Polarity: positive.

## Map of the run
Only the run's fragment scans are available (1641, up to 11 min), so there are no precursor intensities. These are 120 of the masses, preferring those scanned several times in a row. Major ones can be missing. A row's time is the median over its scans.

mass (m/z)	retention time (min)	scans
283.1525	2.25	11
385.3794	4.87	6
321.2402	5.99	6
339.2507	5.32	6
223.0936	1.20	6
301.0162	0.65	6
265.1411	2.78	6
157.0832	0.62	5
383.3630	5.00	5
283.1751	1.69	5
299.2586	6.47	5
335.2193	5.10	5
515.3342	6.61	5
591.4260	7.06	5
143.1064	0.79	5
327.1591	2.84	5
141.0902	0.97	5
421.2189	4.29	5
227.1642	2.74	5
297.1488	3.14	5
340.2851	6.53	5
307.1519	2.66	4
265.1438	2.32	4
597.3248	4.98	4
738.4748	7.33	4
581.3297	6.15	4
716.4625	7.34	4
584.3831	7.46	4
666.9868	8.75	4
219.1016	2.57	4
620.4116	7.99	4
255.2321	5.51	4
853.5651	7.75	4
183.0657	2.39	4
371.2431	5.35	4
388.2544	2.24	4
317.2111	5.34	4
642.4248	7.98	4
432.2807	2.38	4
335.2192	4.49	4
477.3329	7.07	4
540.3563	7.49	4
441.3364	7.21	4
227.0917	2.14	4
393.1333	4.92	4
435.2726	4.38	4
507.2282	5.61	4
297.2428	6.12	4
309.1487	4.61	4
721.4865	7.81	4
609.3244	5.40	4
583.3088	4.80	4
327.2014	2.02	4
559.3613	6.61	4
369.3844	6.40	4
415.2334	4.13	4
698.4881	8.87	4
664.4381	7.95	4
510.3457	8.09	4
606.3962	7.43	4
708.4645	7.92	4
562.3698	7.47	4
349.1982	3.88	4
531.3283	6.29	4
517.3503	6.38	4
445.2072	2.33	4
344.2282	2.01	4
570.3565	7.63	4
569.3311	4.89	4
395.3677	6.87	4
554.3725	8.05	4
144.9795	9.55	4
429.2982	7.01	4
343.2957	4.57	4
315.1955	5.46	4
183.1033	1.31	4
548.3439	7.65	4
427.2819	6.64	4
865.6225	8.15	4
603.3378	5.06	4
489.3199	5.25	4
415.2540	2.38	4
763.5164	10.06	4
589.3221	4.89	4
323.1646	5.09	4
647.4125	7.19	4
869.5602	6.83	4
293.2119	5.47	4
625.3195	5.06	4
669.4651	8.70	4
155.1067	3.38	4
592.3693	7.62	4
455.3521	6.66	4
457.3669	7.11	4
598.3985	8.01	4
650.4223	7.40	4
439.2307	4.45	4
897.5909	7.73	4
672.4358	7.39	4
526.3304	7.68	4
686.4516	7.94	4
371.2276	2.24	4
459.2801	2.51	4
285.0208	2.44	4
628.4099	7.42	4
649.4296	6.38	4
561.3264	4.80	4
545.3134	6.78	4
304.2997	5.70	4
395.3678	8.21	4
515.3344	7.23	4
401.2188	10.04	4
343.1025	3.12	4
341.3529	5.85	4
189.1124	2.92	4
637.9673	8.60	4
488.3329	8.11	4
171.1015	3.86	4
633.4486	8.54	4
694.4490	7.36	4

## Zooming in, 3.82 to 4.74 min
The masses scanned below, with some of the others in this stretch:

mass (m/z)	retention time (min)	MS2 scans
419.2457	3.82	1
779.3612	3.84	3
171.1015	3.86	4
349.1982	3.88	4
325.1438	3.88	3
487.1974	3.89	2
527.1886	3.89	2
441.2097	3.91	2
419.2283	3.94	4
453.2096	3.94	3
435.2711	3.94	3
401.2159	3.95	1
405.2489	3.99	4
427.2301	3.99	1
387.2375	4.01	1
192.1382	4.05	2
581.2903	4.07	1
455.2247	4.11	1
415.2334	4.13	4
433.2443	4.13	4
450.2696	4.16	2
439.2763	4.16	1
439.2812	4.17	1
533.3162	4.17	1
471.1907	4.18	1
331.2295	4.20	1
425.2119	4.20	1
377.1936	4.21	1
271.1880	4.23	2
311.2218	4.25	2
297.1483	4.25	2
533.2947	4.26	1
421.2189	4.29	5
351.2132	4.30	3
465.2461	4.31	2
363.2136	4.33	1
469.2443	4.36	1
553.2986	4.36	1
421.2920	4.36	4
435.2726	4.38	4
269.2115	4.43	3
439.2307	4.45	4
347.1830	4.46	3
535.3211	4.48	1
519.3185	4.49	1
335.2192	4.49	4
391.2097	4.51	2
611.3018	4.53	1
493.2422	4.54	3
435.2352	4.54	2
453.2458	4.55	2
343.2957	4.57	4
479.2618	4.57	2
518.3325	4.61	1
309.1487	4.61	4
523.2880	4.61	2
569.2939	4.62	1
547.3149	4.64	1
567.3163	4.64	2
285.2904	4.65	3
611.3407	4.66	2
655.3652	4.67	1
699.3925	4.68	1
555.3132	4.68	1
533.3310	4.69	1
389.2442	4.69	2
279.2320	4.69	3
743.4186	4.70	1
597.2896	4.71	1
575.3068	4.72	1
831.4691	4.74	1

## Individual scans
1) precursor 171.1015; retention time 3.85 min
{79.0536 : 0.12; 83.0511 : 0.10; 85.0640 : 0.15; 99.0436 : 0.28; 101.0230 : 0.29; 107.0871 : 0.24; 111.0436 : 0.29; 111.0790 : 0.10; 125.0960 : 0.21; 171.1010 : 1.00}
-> C9H15O3+; most likely C9H14O3 as [M+H]+. No structure assigned. Estimated probability 0.93.
Peak assignments:
79.0536 C6H7+ (C3H8O3 lost)
85.0640 C5H9O+ (C4H6O2 lost)
99.0436 C5H7O2+ (C4H8O lost)
101.0230 C4H5O3+ (C5H10 lost)
111.0436 C6H7O2+ (C3H8O lost)
125.0960 C8H13O+ (CH2O2 lost)
171.1010 C9H15O3+ (precursor)

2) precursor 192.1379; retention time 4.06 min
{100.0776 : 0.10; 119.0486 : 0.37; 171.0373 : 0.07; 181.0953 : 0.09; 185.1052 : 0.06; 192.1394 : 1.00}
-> Ion formula C12H18NO+; adduct and structure open. Estimated probability 1.00. Likely class: Benzene and substituted derivatives.
Peak assignments:
119.0486 C8H7O+ (C4H11N lost)
192.1394 C12H18NO+ (precursor)

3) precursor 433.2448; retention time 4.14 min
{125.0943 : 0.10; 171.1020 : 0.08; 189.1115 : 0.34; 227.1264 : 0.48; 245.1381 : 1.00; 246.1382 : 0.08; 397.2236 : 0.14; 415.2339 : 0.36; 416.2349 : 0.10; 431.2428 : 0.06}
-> Ion formula probably C21H37O9+.
Peak assignments:
171.1020 C9H15O3+
189.1115 C9H17O4+
227.1264 C12H19O4+
245.1381 C12H21O5+

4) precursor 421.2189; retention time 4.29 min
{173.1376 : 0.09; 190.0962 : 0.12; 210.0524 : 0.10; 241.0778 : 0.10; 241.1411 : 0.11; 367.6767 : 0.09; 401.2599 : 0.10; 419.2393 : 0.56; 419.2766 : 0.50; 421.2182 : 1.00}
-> Ion formula probably C21H34NaO7+. This scan alone may not settle the call.

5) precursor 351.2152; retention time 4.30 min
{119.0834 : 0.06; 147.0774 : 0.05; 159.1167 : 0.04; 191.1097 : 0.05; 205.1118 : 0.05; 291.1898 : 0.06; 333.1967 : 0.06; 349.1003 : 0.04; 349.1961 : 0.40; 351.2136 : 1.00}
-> Fragments with one fitting formula: 159.1167 C12H15+.

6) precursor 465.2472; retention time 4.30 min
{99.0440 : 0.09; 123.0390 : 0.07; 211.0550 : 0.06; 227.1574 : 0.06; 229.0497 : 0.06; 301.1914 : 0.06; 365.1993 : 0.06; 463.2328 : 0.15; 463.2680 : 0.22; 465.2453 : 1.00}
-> Fragments with one fitting formula: 99.0440 C5H7O2+.

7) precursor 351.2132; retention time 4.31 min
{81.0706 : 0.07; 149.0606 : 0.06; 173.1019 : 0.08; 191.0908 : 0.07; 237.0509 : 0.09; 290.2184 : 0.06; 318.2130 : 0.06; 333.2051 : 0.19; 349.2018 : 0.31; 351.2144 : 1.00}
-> Ion formula probably C18H32NaO5+. This scan alone may not settle the call.

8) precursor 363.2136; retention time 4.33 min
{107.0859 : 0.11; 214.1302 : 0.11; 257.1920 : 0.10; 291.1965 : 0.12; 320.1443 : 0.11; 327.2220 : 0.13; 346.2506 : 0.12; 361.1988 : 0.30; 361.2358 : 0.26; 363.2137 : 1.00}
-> Fragments with one fitting formula: 107.0859 C8H11+.

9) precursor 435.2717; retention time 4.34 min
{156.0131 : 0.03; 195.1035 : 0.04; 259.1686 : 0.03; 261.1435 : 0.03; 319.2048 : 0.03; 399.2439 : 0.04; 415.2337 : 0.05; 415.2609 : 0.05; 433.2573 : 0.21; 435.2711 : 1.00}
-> Ion formula probably C23H40NaO6+. This scan alone may not settle the call.

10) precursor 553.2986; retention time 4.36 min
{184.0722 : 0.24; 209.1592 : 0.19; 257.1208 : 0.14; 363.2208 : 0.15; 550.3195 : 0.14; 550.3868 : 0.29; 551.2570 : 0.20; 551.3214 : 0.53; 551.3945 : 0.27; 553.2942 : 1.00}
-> Unknown.

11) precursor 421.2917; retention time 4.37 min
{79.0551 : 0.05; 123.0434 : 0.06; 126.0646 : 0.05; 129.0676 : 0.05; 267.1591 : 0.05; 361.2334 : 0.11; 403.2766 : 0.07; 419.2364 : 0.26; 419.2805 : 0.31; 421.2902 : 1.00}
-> Unassigned.

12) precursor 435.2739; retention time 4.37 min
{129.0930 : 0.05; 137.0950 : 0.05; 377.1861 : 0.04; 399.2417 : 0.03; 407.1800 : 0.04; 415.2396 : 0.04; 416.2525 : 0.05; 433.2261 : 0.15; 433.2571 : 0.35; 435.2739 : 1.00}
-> Ion formula probably C25H39O6+.

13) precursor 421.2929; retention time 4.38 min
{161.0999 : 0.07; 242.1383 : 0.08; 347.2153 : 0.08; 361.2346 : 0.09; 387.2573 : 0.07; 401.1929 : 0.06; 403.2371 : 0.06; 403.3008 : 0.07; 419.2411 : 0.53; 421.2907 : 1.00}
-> Unknown.

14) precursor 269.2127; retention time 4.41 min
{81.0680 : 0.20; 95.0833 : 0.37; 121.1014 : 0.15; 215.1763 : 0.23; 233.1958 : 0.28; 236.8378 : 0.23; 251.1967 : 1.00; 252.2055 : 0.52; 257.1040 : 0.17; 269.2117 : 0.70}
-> Fragments with one fitting formula: 121.1014 C9H13+.

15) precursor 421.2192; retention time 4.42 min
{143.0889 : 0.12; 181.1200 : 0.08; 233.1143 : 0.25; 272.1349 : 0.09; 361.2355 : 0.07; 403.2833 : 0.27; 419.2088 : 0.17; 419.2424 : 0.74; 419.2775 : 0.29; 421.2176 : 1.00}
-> Ion formula probably C21H34NaO7+. This scan alone may not settle the call.

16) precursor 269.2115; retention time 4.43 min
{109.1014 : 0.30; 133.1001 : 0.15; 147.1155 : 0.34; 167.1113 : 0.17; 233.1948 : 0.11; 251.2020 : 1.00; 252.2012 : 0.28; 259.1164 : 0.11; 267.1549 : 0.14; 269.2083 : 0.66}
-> Fragments with one fitting formula: 109.1014 C8H13+.

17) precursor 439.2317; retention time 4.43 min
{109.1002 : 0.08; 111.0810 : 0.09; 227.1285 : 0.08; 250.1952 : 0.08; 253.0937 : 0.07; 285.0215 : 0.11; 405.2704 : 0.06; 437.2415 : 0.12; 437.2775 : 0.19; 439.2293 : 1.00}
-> Unassigned.

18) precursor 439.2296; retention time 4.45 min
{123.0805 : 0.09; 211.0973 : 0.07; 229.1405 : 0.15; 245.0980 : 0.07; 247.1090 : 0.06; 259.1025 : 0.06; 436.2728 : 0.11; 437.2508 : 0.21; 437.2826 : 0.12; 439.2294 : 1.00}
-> Fragments with one fitting formula: 123.0805 C8H11O+.

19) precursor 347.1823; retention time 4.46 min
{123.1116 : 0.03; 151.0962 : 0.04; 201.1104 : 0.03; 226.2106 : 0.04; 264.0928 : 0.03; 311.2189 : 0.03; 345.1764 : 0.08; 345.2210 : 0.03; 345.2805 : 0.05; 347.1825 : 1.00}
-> No annotation.

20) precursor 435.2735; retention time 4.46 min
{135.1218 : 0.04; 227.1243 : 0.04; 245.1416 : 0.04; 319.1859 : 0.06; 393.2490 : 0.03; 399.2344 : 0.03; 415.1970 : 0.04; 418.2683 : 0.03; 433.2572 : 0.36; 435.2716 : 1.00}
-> Ion formula probably C23H40NaO6+. This scan alone may not settle the call.

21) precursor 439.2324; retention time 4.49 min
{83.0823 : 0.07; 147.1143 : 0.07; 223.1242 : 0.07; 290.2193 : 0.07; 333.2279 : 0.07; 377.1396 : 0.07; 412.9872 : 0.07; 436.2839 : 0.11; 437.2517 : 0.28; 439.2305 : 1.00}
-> No confident match or formula.

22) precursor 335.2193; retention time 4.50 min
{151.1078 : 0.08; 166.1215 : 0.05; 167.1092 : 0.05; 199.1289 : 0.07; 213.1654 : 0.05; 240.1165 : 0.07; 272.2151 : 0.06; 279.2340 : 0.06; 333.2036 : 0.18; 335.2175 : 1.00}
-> Ion formula probably C18H32NaO4+. This scan alone may not settle the call.

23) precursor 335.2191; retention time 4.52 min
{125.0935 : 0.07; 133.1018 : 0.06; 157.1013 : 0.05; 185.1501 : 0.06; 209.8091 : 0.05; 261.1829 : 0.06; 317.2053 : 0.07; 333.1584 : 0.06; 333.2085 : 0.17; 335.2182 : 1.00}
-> Ion formula probably C18H32NaO4+.

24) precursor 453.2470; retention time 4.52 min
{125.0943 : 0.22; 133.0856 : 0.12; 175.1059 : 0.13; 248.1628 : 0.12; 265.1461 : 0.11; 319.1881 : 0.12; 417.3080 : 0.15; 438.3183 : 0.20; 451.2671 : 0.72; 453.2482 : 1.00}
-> Fragments with one fitting formula: 133.0856 C6H13O3+.

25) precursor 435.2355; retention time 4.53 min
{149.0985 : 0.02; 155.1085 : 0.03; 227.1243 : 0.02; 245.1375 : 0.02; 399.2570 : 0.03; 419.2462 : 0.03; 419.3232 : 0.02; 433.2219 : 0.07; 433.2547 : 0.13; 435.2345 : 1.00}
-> Losses from the precursor: HCl to 399.2570.

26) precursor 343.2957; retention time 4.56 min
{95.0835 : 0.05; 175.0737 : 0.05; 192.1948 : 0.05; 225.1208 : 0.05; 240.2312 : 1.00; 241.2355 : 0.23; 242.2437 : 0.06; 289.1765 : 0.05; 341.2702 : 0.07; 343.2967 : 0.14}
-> Ion formula C19H39N2O3+; adduct and structure open. Estimated probability 0.96. Likely class: Carboxylic acids and derivatives.
Peak assignments:
240.2312 C15H30NO+
343.2967 C19H39N2O3+ (precursor)

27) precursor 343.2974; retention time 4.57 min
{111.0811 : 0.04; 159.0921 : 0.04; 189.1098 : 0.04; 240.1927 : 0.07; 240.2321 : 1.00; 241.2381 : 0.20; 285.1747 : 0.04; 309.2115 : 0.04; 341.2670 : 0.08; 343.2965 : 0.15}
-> Ion formula C19H39N2O3+; adduct and structure open. Estimated probability 0.97. Likely class: Carboxylic acids and derivatives. This scan alone may not settle the call.
Peak assignments:
240.2321 C15H30NO+
343.2965 C19H39N2O3+ (precursor)

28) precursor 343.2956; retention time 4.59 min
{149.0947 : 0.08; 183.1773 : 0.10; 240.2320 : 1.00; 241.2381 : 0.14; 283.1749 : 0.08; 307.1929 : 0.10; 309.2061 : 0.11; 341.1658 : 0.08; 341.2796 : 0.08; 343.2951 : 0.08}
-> Ion formula C19H39N2O3+; adduct and structure open. Estimated probability 0.98. Likely class: Carboxylic acids and derivatives.
Peak assignments:
240.2320 C15H30NO+
343.2951 C19H39N2O3+ (precursor)

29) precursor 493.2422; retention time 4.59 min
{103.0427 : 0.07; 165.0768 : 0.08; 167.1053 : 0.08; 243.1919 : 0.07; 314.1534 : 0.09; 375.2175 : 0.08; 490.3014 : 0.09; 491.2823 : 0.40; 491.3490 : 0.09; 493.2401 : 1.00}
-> Ion formula probably C24H38NaO9+. Another ion of the same compound would help confirm this.

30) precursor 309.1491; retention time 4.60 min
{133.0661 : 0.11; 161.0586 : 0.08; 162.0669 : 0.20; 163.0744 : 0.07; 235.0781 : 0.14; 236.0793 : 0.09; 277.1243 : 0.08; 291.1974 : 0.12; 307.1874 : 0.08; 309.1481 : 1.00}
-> Ion formula probably C20H21O3+.

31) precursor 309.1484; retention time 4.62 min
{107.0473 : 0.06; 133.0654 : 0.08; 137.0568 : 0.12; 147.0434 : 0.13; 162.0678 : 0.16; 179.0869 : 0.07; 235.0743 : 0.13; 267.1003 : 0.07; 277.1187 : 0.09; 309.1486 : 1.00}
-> Ion formula C20H21O3+; adduct and structure open. This scan alone may not settle the call.

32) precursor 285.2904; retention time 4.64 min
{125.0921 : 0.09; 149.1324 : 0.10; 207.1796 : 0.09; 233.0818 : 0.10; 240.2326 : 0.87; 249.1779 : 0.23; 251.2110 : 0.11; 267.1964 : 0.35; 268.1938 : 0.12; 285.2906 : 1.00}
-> Ion formula probably C17H37N2O+.

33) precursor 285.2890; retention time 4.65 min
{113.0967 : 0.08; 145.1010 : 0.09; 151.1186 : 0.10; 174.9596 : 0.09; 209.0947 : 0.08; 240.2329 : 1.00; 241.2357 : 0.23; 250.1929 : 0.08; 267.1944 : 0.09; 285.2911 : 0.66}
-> Unassigned.

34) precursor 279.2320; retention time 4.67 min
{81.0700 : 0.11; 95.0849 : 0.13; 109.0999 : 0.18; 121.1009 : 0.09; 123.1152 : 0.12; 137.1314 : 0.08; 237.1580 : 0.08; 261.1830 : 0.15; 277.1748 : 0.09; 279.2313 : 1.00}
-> Ion formula C18H31O2+; adduct and structure open.

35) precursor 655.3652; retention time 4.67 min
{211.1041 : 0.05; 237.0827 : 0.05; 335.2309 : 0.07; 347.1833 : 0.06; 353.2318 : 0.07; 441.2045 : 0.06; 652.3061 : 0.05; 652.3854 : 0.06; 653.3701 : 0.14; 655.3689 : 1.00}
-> No confident match or formula.

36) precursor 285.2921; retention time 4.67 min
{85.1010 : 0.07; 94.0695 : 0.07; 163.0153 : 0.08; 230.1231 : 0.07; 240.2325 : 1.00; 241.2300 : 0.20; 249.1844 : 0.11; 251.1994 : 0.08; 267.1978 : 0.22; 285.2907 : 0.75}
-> Fragments with one fitting formula: 85.1010 C6H13+.

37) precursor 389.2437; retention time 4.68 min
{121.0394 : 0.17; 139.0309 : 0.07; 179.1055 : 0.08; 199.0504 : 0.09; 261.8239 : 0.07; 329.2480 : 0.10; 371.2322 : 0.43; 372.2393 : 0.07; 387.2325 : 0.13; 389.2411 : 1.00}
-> Ion formula probably C22H33N2O4+. Estimated probability 0.79.
Peak assignments:
121.0394 C6H5N2O+
179.1055 C11H15O2+
199.0504 C11H7N2O2+
371.2322 C22H31N2O3+ (H2O lost)
372.2393 C22H32N2O3+•
389.2411 C22H33N2O4+ (precursor)

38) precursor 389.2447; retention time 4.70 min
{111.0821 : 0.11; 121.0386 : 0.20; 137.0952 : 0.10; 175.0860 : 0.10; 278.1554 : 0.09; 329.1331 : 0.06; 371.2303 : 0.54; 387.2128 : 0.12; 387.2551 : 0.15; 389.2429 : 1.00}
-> Ion formula probably C22H33N2O4+. This scan alone may not settle the call.

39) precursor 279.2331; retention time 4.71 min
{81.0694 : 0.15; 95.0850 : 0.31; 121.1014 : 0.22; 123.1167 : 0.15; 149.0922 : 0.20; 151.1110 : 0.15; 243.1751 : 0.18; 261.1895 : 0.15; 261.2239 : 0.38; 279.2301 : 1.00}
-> Ion formula probably C18H31O2+. This scan alone may not settle the call.

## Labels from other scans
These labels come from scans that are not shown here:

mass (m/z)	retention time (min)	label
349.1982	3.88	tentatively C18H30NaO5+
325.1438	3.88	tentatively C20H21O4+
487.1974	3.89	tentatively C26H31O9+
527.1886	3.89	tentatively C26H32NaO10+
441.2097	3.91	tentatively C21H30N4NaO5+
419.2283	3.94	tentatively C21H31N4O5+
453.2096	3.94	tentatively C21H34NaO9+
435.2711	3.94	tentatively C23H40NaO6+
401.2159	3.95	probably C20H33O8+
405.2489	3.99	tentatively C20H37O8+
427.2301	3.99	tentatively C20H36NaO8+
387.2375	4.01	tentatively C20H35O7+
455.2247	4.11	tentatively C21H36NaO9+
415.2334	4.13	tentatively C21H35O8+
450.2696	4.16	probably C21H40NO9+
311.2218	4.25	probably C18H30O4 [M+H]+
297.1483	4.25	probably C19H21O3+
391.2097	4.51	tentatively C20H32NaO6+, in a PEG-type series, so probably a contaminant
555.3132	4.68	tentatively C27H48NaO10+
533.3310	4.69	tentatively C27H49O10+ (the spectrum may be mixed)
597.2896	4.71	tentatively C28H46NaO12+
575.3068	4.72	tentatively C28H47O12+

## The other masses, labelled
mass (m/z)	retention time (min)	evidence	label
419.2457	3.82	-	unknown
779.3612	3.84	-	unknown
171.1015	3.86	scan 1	probably C9H14O3 [M+H]+
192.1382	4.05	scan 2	C12H18NO+
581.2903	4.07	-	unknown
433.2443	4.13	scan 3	tentatively C21H37O9+
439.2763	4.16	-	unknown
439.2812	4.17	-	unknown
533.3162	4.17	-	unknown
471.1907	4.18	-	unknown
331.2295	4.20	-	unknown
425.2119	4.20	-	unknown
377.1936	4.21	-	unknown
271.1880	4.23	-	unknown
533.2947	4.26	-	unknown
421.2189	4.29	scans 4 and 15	tentatively C21H34NaO7+
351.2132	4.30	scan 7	tentatively C18H32NaO5+
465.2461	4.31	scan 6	unknown
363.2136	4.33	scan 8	unknown
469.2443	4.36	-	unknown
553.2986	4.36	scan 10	unknown
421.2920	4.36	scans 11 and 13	unknown
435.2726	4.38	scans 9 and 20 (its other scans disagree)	tentatively C23H40NaO6+
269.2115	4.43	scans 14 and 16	unknown
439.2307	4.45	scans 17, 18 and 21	unknown
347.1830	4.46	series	likely a PEG-type polymer or detergent, in a series 44.026 Da apart in neutral mass
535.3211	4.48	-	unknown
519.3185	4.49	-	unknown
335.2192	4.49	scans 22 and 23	tentatively C18H32NaO4+
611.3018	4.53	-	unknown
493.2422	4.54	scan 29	tentatively C24H38NaO9+
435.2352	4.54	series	likely a PEG-type polymer or detergent, in a series 44.026 Da apart in neutral mass
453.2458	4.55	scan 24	unknown
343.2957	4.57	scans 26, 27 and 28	C19H39N2O3+
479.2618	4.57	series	likely a PEG-type polymer or detergent, in a series 44.026 Da apart in neutral mass
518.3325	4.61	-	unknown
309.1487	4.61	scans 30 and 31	tentatively C20H21O3+
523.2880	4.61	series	likely a PEG-type polymer or detergent, in a series 44.026 Da apart in neutral mass
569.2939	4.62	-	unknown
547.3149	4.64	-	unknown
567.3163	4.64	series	likely a PEG-type polymer or detergent, in a series 44.026 Da apart in neutral mass
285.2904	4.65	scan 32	tentatively C17H37N2O+
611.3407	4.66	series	likely a PEG-type polymer or detergent, in a series 44.026 Da apart in neutral mass
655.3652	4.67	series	likely a PEG-type polymer or detergent, in a series 44.026 Da apart in neutral mass
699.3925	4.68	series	likely a PEG-type polymer or detergent, in a series 44.026 Da apart in neutral mass
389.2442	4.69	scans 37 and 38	tentatively C22H33N2O4+
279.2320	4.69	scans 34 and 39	probably C18H31O2+
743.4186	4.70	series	likely a PEG-type polymer or detergent, in a series 44.026 Da apart in neutral mass
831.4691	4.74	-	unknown